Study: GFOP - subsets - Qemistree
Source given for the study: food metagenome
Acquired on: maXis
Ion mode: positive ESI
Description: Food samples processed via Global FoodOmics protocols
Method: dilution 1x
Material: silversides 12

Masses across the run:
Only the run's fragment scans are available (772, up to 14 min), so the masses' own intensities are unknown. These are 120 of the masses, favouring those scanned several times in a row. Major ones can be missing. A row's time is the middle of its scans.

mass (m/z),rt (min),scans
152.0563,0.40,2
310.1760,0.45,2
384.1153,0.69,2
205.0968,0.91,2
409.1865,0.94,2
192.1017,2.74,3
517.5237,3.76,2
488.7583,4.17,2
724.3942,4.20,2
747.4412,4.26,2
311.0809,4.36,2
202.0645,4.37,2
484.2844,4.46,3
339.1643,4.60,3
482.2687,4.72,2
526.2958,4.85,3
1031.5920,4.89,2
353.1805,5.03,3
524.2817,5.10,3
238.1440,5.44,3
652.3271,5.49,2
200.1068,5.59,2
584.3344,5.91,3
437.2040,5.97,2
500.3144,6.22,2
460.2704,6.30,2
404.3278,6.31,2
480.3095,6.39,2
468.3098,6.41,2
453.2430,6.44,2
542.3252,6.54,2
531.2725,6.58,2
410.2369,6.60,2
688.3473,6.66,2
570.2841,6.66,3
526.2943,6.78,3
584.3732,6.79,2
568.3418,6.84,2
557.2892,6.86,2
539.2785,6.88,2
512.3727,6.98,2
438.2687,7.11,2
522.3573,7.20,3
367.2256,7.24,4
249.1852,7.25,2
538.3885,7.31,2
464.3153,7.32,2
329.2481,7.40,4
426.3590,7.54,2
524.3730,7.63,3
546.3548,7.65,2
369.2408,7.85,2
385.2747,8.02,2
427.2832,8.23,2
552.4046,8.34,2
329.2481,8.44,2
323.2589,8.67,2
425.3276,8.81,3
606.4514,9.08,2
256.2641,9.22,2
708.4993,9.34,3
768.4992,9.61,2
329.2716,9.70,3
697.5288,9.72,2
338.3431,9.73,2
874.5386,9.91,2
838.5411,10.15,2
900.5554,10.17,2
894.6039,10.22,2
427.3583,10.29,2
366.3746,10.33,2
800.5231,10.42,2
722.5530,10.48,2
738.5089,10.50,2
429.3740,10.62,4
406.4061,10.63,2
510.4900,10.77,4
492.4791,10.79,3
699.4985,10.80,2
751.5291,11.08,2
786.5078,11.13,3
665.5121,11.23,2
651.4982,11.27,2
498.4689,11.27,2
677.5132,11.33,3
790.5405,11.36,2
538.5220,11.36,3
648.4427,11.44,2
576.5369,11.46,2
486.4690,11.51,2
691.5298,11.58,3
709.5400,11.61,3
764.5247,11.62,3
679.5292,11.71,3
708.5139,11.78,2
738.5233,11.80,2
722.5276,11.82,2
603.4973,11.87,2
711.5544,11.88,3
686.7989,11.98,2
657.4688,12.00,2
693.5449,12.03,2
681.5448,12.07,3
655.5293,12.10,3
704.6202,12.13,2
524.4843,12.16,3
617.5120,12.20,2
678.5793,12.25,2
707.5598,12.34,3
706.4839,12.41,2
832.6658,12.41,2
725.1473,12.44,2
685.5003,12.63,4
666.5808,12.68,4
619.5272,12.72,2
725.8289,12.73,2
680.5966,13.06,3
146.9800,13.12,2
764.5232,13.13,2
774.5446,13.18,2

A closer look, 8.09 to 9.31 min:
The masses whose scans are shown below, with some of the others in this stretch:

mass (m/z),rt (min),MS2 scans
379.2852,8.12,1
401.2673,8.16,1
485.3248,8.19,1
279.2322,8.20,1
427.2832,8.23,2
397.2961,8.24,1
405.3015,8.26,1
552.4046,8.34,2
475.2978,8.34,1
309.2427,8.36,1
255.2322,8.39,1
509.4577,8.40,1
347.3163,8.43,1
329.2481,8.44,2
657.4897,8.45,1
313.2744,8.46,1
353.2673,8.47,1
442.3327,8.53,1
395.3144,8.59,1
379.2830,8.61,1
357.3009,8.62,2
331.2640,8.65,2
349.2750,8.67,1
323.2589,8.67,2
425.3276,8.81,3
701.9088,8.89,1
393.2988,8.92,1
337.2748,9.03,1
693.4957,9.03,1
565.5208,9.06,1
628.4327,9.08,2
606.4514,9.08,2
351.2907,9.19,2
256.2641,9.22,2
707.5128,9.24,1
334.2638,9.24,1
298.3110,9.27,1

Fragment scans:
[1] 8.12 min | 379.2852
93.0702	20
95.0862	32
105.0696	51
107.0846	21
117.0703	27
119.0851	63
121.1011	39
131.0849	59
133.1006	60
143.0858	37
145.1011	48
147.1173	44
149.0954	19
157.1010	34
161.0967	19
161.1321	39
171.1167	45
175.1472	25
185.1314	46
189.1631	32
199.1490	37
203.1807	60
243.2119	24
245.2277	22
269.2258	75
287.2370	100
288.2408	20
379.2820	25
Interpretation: Ion C23H39O4+, likely [M+H]+ of C23H38O4; structure open.
Assigned peaks:
- 379.2820 = C23H39O4+ (precursor)
- 287.2370 = C20H31O+
- 269.2258 = C20H29+
- 245.2277 = C18H29+
- 243.2119 = C18H27+
- 199.1490 = C15H19+
- 189.1631 = C14H21+
- 185.1314 = C14H17+
- 175.1472 = C13H19+
- 171.1167 = C13H15+
- 161.1321 = C12H17+
- 161.0967 = C11H13O+
- 157.1010 = C12H13+
- 149.0954 = C10H13O+
- 147.1173 = C11H15+
- 145.1011 = C11H13+
- 143.0858 = C11H11+
- 133.1006 = C10H13+
- 131.0849 = C10H11+
- 121.1011 = C9H13+
- 119.0851 = C9H11+
- 117.0703 = C9H9+
- 107.0846 = C8H11+
- 105.0696 = C8H9+
- 95.0862 = C7H11+
- 93.0702 = C7H9+

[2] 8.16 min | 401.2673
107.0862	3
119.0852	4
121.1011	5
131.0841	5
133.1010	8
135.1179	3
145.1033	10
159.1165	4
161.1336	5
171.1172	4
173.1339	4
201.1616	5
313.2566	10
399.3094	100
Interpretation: Elutes with scan 1, and together they fit one molecule, C23H38O4, as [M+H]+ there and [M+Na]+ here. That would make the ion C23H38NaO4+.

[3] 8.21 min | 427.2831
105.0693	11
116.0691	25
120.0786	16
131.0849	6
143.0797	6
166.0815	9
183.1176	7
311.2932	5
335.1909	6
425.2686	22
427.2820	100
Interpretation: Ion formula probably C25H40NaO4+. This ion alone may not settle the call.

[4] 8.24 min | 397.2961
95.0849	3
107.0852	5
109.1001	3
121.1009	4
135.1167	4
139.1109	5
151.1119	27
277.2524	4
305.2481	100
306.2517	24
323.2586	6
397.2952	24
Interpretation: Ion C23H41O5+, likely [M+H]+ of C23H40O5; structure open.
Candidates for C23H40O5 [M+H]+, with the chance of each:
- CCCc1oc(CCCCCCCCCCC(=O)OCC(O)CO)c(C)c1C (in silico), p=14%
- CCCc1oc(CCCCCCCCCCC(=O)OC(CO)CO)c(C)c1C (in silico), p=8%
- something else, p=78%
Assigned peaks:
- 397.2952 = C23H41O5+ (precursor)
- 323.2586 = C20H35O3+
- 305.2481 = C20H33O2+
- 277.2524 = C19H33O+
- 151.1119 = C10H15O+
- 139.1109 = C9H15O+
- 135.1167 = C10H15+
- 107.0852 = C8H11+

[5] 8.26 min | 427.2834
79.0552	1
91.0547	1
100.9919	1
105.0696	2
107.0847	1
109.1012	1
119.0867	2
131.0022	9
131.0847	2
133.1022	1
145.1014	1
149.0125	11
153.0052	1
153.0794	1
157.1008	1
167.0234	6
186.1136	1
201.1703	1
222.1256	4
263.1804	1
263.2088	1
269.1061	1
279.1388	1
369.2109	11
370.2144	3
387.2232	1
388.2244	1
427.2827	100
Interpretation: The ion is C25H40NaO4+. This ion alone may not settle the call.

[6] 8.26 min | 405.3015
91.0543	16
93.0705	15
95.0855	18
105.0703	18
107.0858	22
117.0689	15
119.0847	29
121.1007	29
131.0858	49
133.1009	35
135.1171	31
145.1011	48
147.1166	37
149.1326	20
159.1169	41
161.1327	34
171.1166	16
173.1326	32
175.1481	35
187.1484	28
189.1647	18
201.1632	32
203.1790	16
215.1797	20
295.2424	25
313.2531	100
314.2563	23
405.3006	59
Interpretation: Ion C25H41O4+, likely [M+H]+ of C25H40O4; structure open.
Assigned peaks:
- 405.3006 = C25H41O4+ (precursor)
- 313.2531 = C22H33O+
- 295.2424 = C22H31+
- 215.1797 = C16H23+
- 203.1790 = C15H23+
- 201.1632 = C15H21+
- 189.1647 = C14H21+
- 187.1484 = C14H19+
- 175.1481 = C13H19+
- 173.1326 = C13H17+
- 171.1166 = C13H15+
- 161.1327 = C12H17+
- 159.1169 = C12H15+
- 149.1326 = C11H17+
- 147.1166 = C11H15+
- 145.1011 = C11H13+
- 135.1171 = C10H15+
- 133.1009 = C10H13+
- 131.0858 = C10H11+
- 121.1007 = C9H13+
- 119.0847 = C9H11+
- 117.0689 = C9H9+
- 107.0858 = C8H11+
- 105.0703 = C8H9+
- 95.0855 = C7H11+
- 93.0705 = C7H9+
- 91.0543 = C7H7+

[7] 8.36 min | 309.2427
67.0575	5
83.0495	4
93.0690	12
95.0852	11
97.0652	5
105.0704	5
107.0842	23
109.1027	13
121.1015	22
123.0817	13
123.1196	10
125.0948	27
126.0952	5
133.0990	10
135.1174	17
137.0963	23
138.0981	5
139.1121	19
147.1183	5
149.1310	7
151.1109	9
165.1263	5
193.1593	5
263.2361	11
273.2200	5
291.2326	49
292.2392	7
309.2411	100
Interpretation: The ion is C19H33O3+.
Assigned peaks:
- 309.2411 = C19H33O3+ (precursor)
- 292.2392 = C19H32O2+•
- 291.2326 = C19H31O2+
- 273.2200 = C19H29O+
- 263.2361 = C18H31O+
- 193.1593 = C13H21O+
- 165.1263 = C11H17O+
- 151.1109 = C10H15O+
- 139.1121 = C9H15O+
- 137.0963 = C9H13O+
- 135.1174 = C10H15+
- 125.0948 = C8H13O+
- 121.1015 = C9H13+
- 105.0704 = C8H9+
- 97.0652 = C6H9O+
- 95.0852 = C7H11+
- 93.0690 = C7H9+
- 83.0495 = C5H7O+

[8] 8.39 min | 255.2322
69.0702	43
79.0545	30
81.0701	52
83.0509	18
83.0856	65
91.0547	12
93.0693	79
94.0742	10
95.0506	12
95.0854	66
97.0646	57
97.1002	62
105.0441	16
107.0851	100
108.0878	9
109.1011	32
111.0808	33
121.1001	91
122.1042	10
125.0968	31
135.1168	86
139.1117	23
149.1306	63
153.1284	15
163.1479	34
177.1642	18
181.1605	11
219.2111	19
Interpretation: The ion is C16H31O2+.
Assigned peaks:
- 219.2111 = C16H27+
- 177.1642 = C13H21+
- 139.1117 = C9H15O+
- 135.1168 = C10H15+
- 125.0968 = C8H13O+
- 121.1001 = C9H13+
- 111.0808 = C7H11O+
- 109.1011 = C8H13+
- 107.0851 = C8H11+
- 97.1002 = C7H13+
- 97.0646 = C6H9O+
- 95.0854 = C7H11+
- 93.0693 = C7H9+
- 91.0547 = C7H7+
- 83.0856 = C6H11+
- 81.0701 = C6H9+
- 79.0545 = C6H7+
- 69.0702 = C5H9+

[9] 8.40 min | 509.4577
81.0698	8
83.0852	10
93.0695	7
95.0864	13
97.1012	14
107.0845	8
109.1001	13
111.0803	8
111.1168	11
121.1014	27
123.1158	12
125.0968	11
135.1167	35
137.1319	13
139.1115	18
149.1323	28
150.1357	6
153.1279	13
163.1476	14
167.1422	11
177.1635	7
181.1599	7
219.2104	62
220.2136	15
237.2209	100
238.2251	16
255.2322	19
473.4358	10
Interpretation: The ion is C32H61O4+. Likely class: Fatty Acyls.
Assigned peaks:
- 473.4358 = C32H57O2+
- 255.2322 = C16H31O2+
- 237.2209 = C16H29O+
- 219.2104 = C16H27+
- 177.1635 = C13H21+
- 167.1422 = C11H19O+
- 163.1476 = C12H19+
- 153.1279 = C10H17O+
- 149.1323 = C11H17+
- 139.1115 = C9H15O+
- 137.1319 = C10H17+
- 135.1167 = C10H15+
- 125.0968 = C8H13O+
- 123.1158 = C9H15+
- 121.1014 = C9H13+
- 111.1168 = C8H15+
- 111.0803 = C7H11O+
- 109.1001 = C8H13+
- 107.0845 = C8H11+
- 97.1012 = C7H13+
- 95.0864 = C7H11+
- 93.0695 = C7H9+
- 83.0852 = C6H11+
- 81.0698 = C6H9+

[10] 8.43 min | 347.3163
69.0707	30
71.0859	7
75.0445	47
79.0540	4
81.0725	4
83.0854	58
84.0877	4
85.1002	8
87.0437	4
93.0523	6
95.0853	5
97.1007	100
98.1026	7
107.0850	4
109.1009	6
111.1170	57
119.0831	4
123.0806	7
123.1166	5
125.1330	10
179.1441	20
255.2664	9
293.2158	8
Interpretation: Ion C20H43O4+, likely [M+H]+ of C20H42O4; structure open.
Candidates for C20H42O4 [M+H]+, with the chance of each:
- 3-(2-hydroxyheptadecoxy)propane-1,2-diol, CCCCCCCCCCCCCCCC(O)COCC(O)CO, p=9%
- 1-O-(2R-methoxy-hexadecyl)-glycerol, CCCCCCCCCCCCCCC(COCC(O)CO)OC, p=3%
- something else, p=88%
Assigned peaks:
- 255.2664 = C17H35O+
- 179.1441 = C12H19O+
- 125.1330 = C9H17+
- 123.1166 = C9H15+
- 123.0806 = C8H11O+
- 111.1170 = C8H15+
- 109.1009 = C8H13+
- 97.1007 = C7H13+
- 95.0853 = C7H11+
- 87.0437 = C4H7O2+
- 85.1002 = C6H13+
- 83.0854 = C6H11+
- 75.0445 = C3H7O2+
- 71.0859 = C5H11+
- 69.0707 = C5H9+

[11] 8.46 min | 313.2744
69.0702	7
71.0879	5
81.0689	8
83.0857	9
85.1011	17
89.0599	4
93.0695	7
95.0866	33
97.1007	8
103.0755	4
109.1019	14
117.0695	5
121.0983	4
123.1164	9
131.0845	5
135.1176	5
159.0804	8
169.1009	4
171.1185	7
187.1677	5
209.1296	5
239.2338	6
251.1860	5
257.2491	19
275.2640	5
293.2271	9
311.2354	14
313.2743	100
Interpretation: The ion is C19H37O3+.

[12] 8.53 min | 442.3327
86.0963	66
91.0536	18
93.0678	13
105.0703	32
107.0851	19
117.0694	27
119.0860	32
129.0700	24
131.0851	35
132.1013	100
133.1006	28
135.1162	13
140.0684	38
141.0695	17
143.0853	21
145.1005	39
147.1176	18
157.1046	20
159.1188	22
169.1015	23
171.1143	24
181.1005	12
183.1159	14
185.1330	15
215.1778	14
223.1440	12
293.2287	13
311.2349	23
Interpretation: Ion C28H44NO3+, likely [M+H]+ of C28H43NO3; structure open.
Assigned peaks:
- 311.2349 = C22H31O+
- 215.1778 = C16H23+
- 185.1330 = C14H17+
- 183.1159 = C14H15+
- 181.1005 = C14H13+
- 169.1015 = C13H13+
- 147.1176 = C11H15+
- 145.1005 = C11H13+
- 143.0853 = C11H11+
- 135.1162 = C10H15+
- 133.1006 = C10H13+
- 132.1013 = C6H14NO2+
- 131.0851 = C10H11+
- 129.0700 = C10H9+
- 119.0860 = C9H11+
- 117.0694 = C9H9+
- 107.0851 = C8H11+
- 105.0703 = C8H9+
- 91.0536 = C7H7+
- 86.0963 = C5H12N+

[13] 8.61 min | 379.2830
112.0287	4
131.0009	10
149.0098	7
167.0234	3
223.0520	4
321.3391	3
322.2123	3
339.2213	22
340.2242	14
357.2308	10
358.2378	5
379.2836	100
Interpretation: Ion formula probably C21H40NaO4+. This scan alone may not settle the call.

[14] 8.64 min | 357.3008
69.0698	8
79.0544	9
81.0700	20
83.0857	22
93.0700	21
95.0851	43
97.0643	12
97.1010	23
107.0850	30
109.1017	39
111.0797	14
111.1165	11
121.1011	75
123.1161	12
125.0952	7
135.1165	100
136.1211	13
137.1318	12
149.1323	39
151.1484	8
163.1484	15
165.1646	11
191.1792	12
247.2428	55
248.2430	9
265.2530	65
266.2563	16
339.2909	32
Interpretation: Lipid MG 18:1 (C21H40O4, [M+H]+), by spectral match.
Assigned peaks:
- 339.2909 = C21H39O3+
- 265.2530 = C18H33O+
- 247.2428 = C18H31+
- 191.1792 = C14H23+
- 165.1646 = C12H21+
- 163.1484 = C12H19+
- 151.1484 = C11H19+
- 149.1323 = C11H17+
- 137.1318 = C10H17+
- 135.1165 = C10H15+
- 125.0952 = C8H13O+
- 123.1161 = C9H15+
- 121.1011 = C9H13+
- 111.1165 = C8H15+
- 111.0797 = C7H11O+
- 109.1017 = C8H13+
- 107.0850 = C8H11+
- 97.1010 = C7H13+
- 97.0643 = C6H9O+
- 95.0851 = C7H11+
- 93.0700 = C7H9+
- 83.0857 = C6H11+
- 81.0700 = C6H9+

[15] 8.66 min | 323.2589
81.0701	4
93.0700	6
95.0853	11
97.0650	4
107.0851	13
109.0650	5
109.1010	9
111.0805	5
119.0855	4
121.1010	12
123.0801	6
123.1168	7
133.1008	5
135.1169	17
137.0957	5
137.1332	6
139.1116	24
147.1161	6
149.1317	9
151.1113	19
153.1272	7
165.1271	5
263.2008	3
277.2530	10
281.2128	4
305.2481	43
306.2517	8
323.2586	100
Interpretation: Level 3: related to the [M+H]+ ion of 6-Oxocativic acid, CC1=CC(=O)C2C(C)(C)CCCC2(C)C1CCC(C)CC(=O)O, with +H2 (+2.0157 Da). Likely C20H34O3, observed as [M+H]+. Treat the relationship as a lead only.
Assigned peaks:
- 323.2586 = C20H35O3+ (precursor)
- 305.2481 = C20H33O2+
- 277.2530 = C19H33O+
- 165.1271 = C11H17O+
- 153.1272 = C10H17O+
- 151.1113 = C10H15O+
- 149.1317 = C11H17+
- 147.1161 = C11H15+
- 139.1116 = C9H15O+
- 137.1332 = C10H17+
- 137.0957 = C9H13O+
- 135.1169 = C10H15+
- 133.1008 = C10H13+
- 123.1168 = C9H15+
- 123.0801 = C8H11O+
- 121.1010 = C9H13+
- 119.0855 = C9H11+
- 111.0805 = C7H11O+
- 109.1010 = C8H13+
- 109.0650 = C7H9O+
- 107.0851 = C8H11+
- 97.0650 = C6H9O+
- 95.0853 = C7H11+
- 93.0700 = C7H9+
- 81.0701 = C6H9+

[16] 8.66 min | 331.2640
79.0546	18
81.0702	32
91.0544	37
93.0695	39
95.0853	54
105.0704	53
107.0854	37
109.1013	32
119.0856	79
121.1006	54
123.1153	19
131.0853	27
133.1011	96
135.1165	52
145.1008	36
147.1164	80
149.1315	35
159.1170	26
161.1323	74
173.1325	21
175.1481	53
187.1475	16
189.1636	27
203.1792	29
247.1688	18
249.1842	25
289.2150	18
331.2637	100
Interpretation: The ion is C22H35O2+.
Assigned peaks:
- 331.2637 = C22H35O2+ (precursor)
- 289.2150 = C19H29O2+
- 249.1842 = C16H25O2+
- 247.1688 = C16H23O2+
- 203.1792 = C15H23+
- 189.1636 = C14H21+
- 187.1475 = C14H19+
- 175.1481 = C13H19+
- 173.1325 = C13H17+
- 161.1323 = C12H17+
- 159.1170 = C12H15+
- 149.1315 = C11H17+
- 147.1164 = C11H15+
- 145.1008 = C11H13+
- 135.1165 = C10H15+
- 133.1011 = C10H13+
- 131.0853 = C10H11+
- 121.1006 = C9H13+
- 119.0856 = C9H11+
- 109.1013 = C8H13+
- 107.0854 = C8H11+
- 105.0704 = C8H9+
- 95.0853 = C7H11+
- 93.0695 = C7H9+
- 91.0544 = C7H7+
- 81.0702 = C6H9+
- 79.0546 = C6H7+

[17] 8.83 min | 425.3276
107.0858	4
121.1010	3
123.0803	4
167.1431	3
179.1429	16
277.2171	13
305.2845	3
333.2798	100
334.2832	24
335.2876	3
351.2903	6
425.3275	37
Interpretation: Ion C25H45O5+, likely [M+H]+ of C25H44O5; structure open. Likely class: Fatty Acyls.
Candidates for C25H44O5 [M+H]+, with the chance of each:
- CCCCCc1oc(CCCCCCCCCCC(=O)OCC(O)CO)c(C)c1C (in silico), p=16%
- CCCCCc1oc(CCCCCCCCCCC(=O)OC(CO)CO)c(C)c1C (in silico), p=5%
- something else, p=79%
Assigned peaks:
- 425.3275 = C25H45O5+ (precursor)
- 351.2903 = C22H39O3+
- 333.2798 = C22H37O2+
- 277.2171 = C18H29O2+
- 179.1429 = C12H19O+
- 123.0803 = C8H11O+

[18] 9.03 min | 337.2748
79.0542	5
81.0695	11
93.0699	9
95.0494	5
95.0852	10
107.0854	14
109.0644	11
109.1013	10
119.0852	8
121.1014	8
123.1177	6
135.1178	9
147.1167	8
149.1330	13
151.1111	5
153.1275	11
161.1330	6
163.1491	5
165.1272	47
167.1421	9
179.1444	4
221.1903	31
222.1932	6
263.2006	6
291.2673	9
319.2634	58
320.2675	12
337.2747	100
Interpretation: Ion C21H37O3+, likely [M+H]+ of C21H36O3; structure open.
Candidates for C21H36O3 [M+H]+, with the chance of each:
- 3-Methyl-5-pentyl-2-furanundecanoic acid, CCCCCc1cc(C)c(CCCCCCCCCCC(=O)O)o1, p=10%
- something else, p=90%
Assigned peaks:
- 337.2747 = C21H37O3+ (precursor)
- 319.2634 = C21H35O2+
- 291.2673 = C20H35O+
- 263.2006 = C17H27O2+
- 221.1903 = C15H25O+
- 167.1421 = C11H19O+
- 165.1272 = C11H17O+
- 163.1491 = C12H19+
- 161.1330 = C12H17+
- 153.1275 = C10H17O+
- 151.1111 = C10H15O+
- 149.1330 = C11H17+
- 147.1167 = C11H15+
- 123.1177 = C9H15+
- 121.1014 = C9H13+
- 119.0852 = C9H11+
- 109.1013 = C8H13+
- 109.0644 = C7H9O+
- 107.0854 = C8H11+
- 95.0852 = C7H11+
- 95.0494 = C6H7O+
- 93.0699 = C7H9+
- 81.0695 = C6H9+
- 79.0542 = C6H7+

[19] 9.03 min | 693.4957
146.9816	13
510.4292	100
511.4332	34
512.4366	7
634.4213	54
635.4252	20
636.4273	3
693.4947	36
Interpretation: [M+Na]+ of SM 32:3;O2, C37H71N2O6P.
Assigned peaks:
- 693.4947 = C37H71N2NaO6P+ (precursor)
- 634.4213 = C34H62NNaO6P+
- 146.9816 = C2H5NaO4P+

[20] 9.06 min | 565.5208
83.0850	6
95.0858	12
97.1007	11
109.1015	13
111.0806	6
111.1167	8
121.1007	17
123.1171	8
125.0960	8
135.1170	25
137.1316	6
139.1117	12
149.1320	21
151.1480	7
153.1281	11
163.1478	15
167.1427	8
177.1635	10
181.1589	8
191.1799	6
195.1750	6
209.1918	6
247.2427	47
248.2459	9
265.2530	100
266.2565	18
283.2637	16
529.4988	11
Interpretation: The ion is C36H69O4+.
Assigned peaks:
- 529.4988 = C36H65O2+
- 283.2637 = C18H35O2+
- 265.2530 = C18H33O+
- 247.2427 = C18H31+
- 195.1750 = C13H23O+
- 191.1799 = C14H23+
- 181.1589 = C12H21O+
- 177.1635 = C13H21+
- 167.1427 = C11H19O+
- 163.1478 = C12H19+
- 153.1281 = C10H17O+
- 151.1480 = C11H19+
- 149.1320 = C11H17+
- 139.1117 = C9H15O+
- 137.1316 = C10H17+
- 135.1170 = C10H15+
- 125.0960 = C8H13O+
- 123.1171 = C9H15+
- 121.1007 = C9H13+
- 111.1167 = C8H15+
- 111.0806 = C7H11O+
- 109.1015 = C8H13+
- 97.1007 = C7H13+
- 95.0858 = C7H11+
- 83.0850 = C6H11+

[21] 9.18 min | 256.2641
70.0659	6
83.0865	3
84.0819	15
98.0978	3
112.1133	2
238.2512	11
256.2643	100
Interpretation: Ion C16H34NO+, likely [M+H]+ of C16H33NO; structure open.

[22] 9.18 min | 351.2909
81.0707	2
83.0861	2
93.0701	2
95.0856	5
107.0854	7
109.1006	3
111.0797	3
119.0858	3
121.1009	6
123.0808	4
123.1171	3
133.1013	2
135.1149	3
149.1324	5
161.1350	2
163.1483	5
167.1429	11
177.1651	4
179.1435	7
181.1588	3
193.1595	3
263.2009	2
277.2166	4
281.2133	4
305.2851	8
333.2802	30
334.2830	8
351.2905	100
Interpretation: [M+H]+ of C22H38O3; a weak lead is 3,4-Dimethyl-5-pentyl-2-furanundecanoic acid, CCCCCc1oc(CCCCCCCCCCC(=O)O)c(C)c1C or something close to it.
Candidates for C22H38O3 [M+H]+, with the chance of each:
- 3,4-Dimethyl-5-pentyl-2-furanundecanoic acid, CCCCCc1oc(CCCCCCCCCCC(=O)O)c(C)c1C, p=41%
- 11-(5-hexyl-4-methylfuran-2-yl)undecanoic acid, CCCCCCc1oc(CCCCCCCCCCC(=O)O)cc1C, p=4%
- something else, p=55%
Assigned peaks:
- 351.2905 = C22H39O3+ (precursor)
- 333.2802 = C22H37O2+
- 305.2851 = C21H37O+
- 277.2166 = C18H29O2+
- 263.2009 = C17H27O2+
- 193.1595 = C13H21O+
- 181.1588 = C12H21O+
- 179.1435 = C12H19O+
- 167.1429 = C11H19O+
- 163.1483 = C12H19+
- 149.1324 = C11H17+
- 133.1013 = C10H13+
- 123.1171 = C9H15+
- 123.0808 = C8H11O+
- 121.1009 = C9H13+
- 119.0858 = C9H11+
- 111.0797 = C7H11O+
- 109.1006 = C8H13+
- 107.0854 = C8H11+
- 95.0856 = C7H11+
- 93.0701 = C7H9+
- 83.0861 = C6H11+
- 81.0707 = C6H9+

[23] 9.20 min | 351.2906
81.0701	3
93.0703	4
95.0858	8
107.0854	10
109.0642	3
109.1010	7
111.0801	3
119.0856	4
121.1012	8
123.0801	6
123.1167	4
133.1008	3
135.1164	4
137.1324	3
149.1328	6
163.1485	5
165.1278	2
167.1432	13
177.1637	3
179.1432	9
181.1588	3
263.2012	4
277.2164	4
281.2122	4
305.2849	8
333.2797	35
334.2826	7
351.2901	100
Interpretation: [M+H]+ of C22H38O3; a weak lead is 3,4-Dimethyl-5-pentyl-2-furanundecanoic acid, CCCCCc1oc(CCCCCCCCCCC(=O)O)c(C)c1C or something close to it.
Candidates for C22H38O3 [M+H]+, with the chance of each:
- 3,4-Dimethyl-5-pentyl-2-furanundecanoic acid, CCCCCc1oc(CCCCCCCCCCC(=O)O)c(C)c1C, p=41%
- 11-(5-hexyl-4-methylfuran-2-yl)undecanoic acid, CCCCCCc1oc(CCCCCCCCCCC(=O)O)cc1C, p=4%
- something else, p=55%
Assigned peaks:
- 351.2901 = C22H39O3+ (precursor)
- 333.2797 = C22H37O2+
- 305.2849 = C21H37O+
- 281.2122 = C17H29O3+
- 277.2164 = C18H29O2+
- 263.2012 = C17H27O2+
- 181.1588 = C12H21O+
- 179.1432 = C12H19O+
- 177.1637 = C13H21+
- 167.1432 = C11H19O+
- 165.1278 = C11H17O+
- 163.1485 = C12H19+
- 149.1328 = C11H17+
- 137.1324 = C10H17+
- 135.1164 = C10H15+
- 133.1008 = C10H13+
- 123.1167 = C9H15+
- 123.0801 = C8H11O+
- 121.1012 = C9H13+
- 119.0856 = C9H11+
- 111.0801 = C7H11O+
- 109.1010 = C8H13+
- 109.0642 = C7H9O+
- 107.0854 = C8H11+
- 95.0858 = C7H11+
- 93.0703 = C7H9+
- 81.0701 = C6H9+

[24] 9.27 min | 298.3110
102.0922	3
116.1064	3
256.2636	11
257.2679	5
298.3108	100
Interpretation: [M+H]+ of C19H39NO; a weak lead is N-ethylheptadecanamide, CCCCCCCCCCCCCCCCC(=O)NCC or something close to it.
Assigned peaks:
- 298.3108 = C19H40NO+ (precursor)
- 256.2636 = C16H34NO+
- 116.1064 = C6H14NO+
- 102.0922 = C5H12NO+

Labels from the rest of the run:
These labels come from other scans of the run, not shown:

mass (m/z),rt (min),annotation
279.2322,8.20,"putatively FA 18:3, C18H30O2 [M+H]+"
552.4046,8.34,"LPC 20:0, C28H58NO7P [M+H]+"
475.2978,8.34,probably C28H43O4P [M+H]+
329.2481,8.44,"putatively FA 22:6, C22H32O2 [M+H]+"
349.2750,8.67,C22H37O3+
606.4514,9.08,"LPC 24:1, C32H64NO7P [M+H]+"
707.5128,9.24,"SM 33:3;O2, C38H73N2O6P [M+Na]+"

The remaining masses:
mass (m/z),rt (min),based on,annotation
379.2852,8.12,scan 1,probably C23H38O4 [M+H]+
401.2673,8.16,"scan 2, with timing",probably [M+Na]+ of the molecule that gives 379.2852 (C23H38O4)
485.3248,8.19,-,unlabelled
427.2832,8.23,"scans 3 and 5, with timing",probably [M+Na]+ of the molecule that gives 405.3015 (C25H40O4)
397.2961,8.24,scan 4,probably C23H40O5 [M+H]+
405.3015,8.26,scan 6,probably C25H40O4 [M+H]+
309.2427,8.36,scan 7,C19H33O3+
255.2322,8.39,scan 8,C16H31O2+
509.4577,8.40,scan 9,C32H61O4+
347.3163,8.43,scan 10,probably C20H42O4 [M+H]+
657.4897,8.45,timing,probably [2M+H]+ of the molecule that gives 329.2481 (putatively FA 22:6)
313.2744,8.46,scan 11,probably C19H37O3+
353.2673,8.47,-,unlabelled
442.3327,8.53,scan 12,probably C28H43NO3 [M+H]+
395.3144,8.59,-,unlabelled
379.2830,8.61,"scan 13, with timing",probably [M+Na]+ of the molecule that gives 357.3009 (putatively MG 18:1)
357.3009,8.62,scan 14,"putatively MG 18:1, C21H40O4 [M+H]+"
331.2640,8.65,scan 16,C22H35O2+
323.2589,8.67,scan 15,probably C20H34O3 [M+H]+
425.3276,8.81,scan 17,probably C25H44O5 [M+H]+
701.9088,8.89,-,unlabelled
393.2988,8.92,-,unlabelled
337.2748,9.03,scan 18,probably C21H36O3 [M+H]+
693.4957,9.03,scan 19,"SM 32:3;O2, C37H71N2O6P [M+Na]+"
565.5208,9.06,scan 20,C36H69O4+
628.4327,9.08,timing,probably [M+Na]+ of the molecule that gives 606.4514 (LPC 24:1)
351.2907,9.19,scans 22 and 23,"tentatively 3,4-Dimethyl-5-pentyl-2-furanundecanoic acid or an isomer, C22H38O3 [M+H]+"
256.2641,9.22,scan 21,probably C16H33NO [M+H]+
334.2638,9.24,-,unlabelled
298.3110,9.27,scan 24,"tentatively N-ethylheptadecanamide or an isomer, C19H39NO [M+H]+, usually a lab contaminant"

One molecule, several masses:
- At 8.12 min, 2 masses probably come from one molecule, C23H38O4: 379.2852 [M+H]+ and 401.2673 [M+Na]+.
- At 8.26 min, 2 masses probably come from one molecule, C25H40O4: 405.3015 [M+H]+ and 427.2832 [M+Na]+.
- At 8.44 min, 2 masses probably come from one molecule, putatively FA 22:6 (C22H32O2): 329.2481 [M+H]+ and 657.4897 [2M+H]+.
- At 8.62 min, 2 masses probably come from one molecule, putatively MG 18:1 (C21H40O4): 357.3009 [M+H]+ and 379.2830 [M+Na]+.
- At 9.08 min, 2 masses probably come from one molecule, LPC 24:1 (C32H64NO7P): 606.4514 [M+H]+ and 628.4327 [M+Na]+.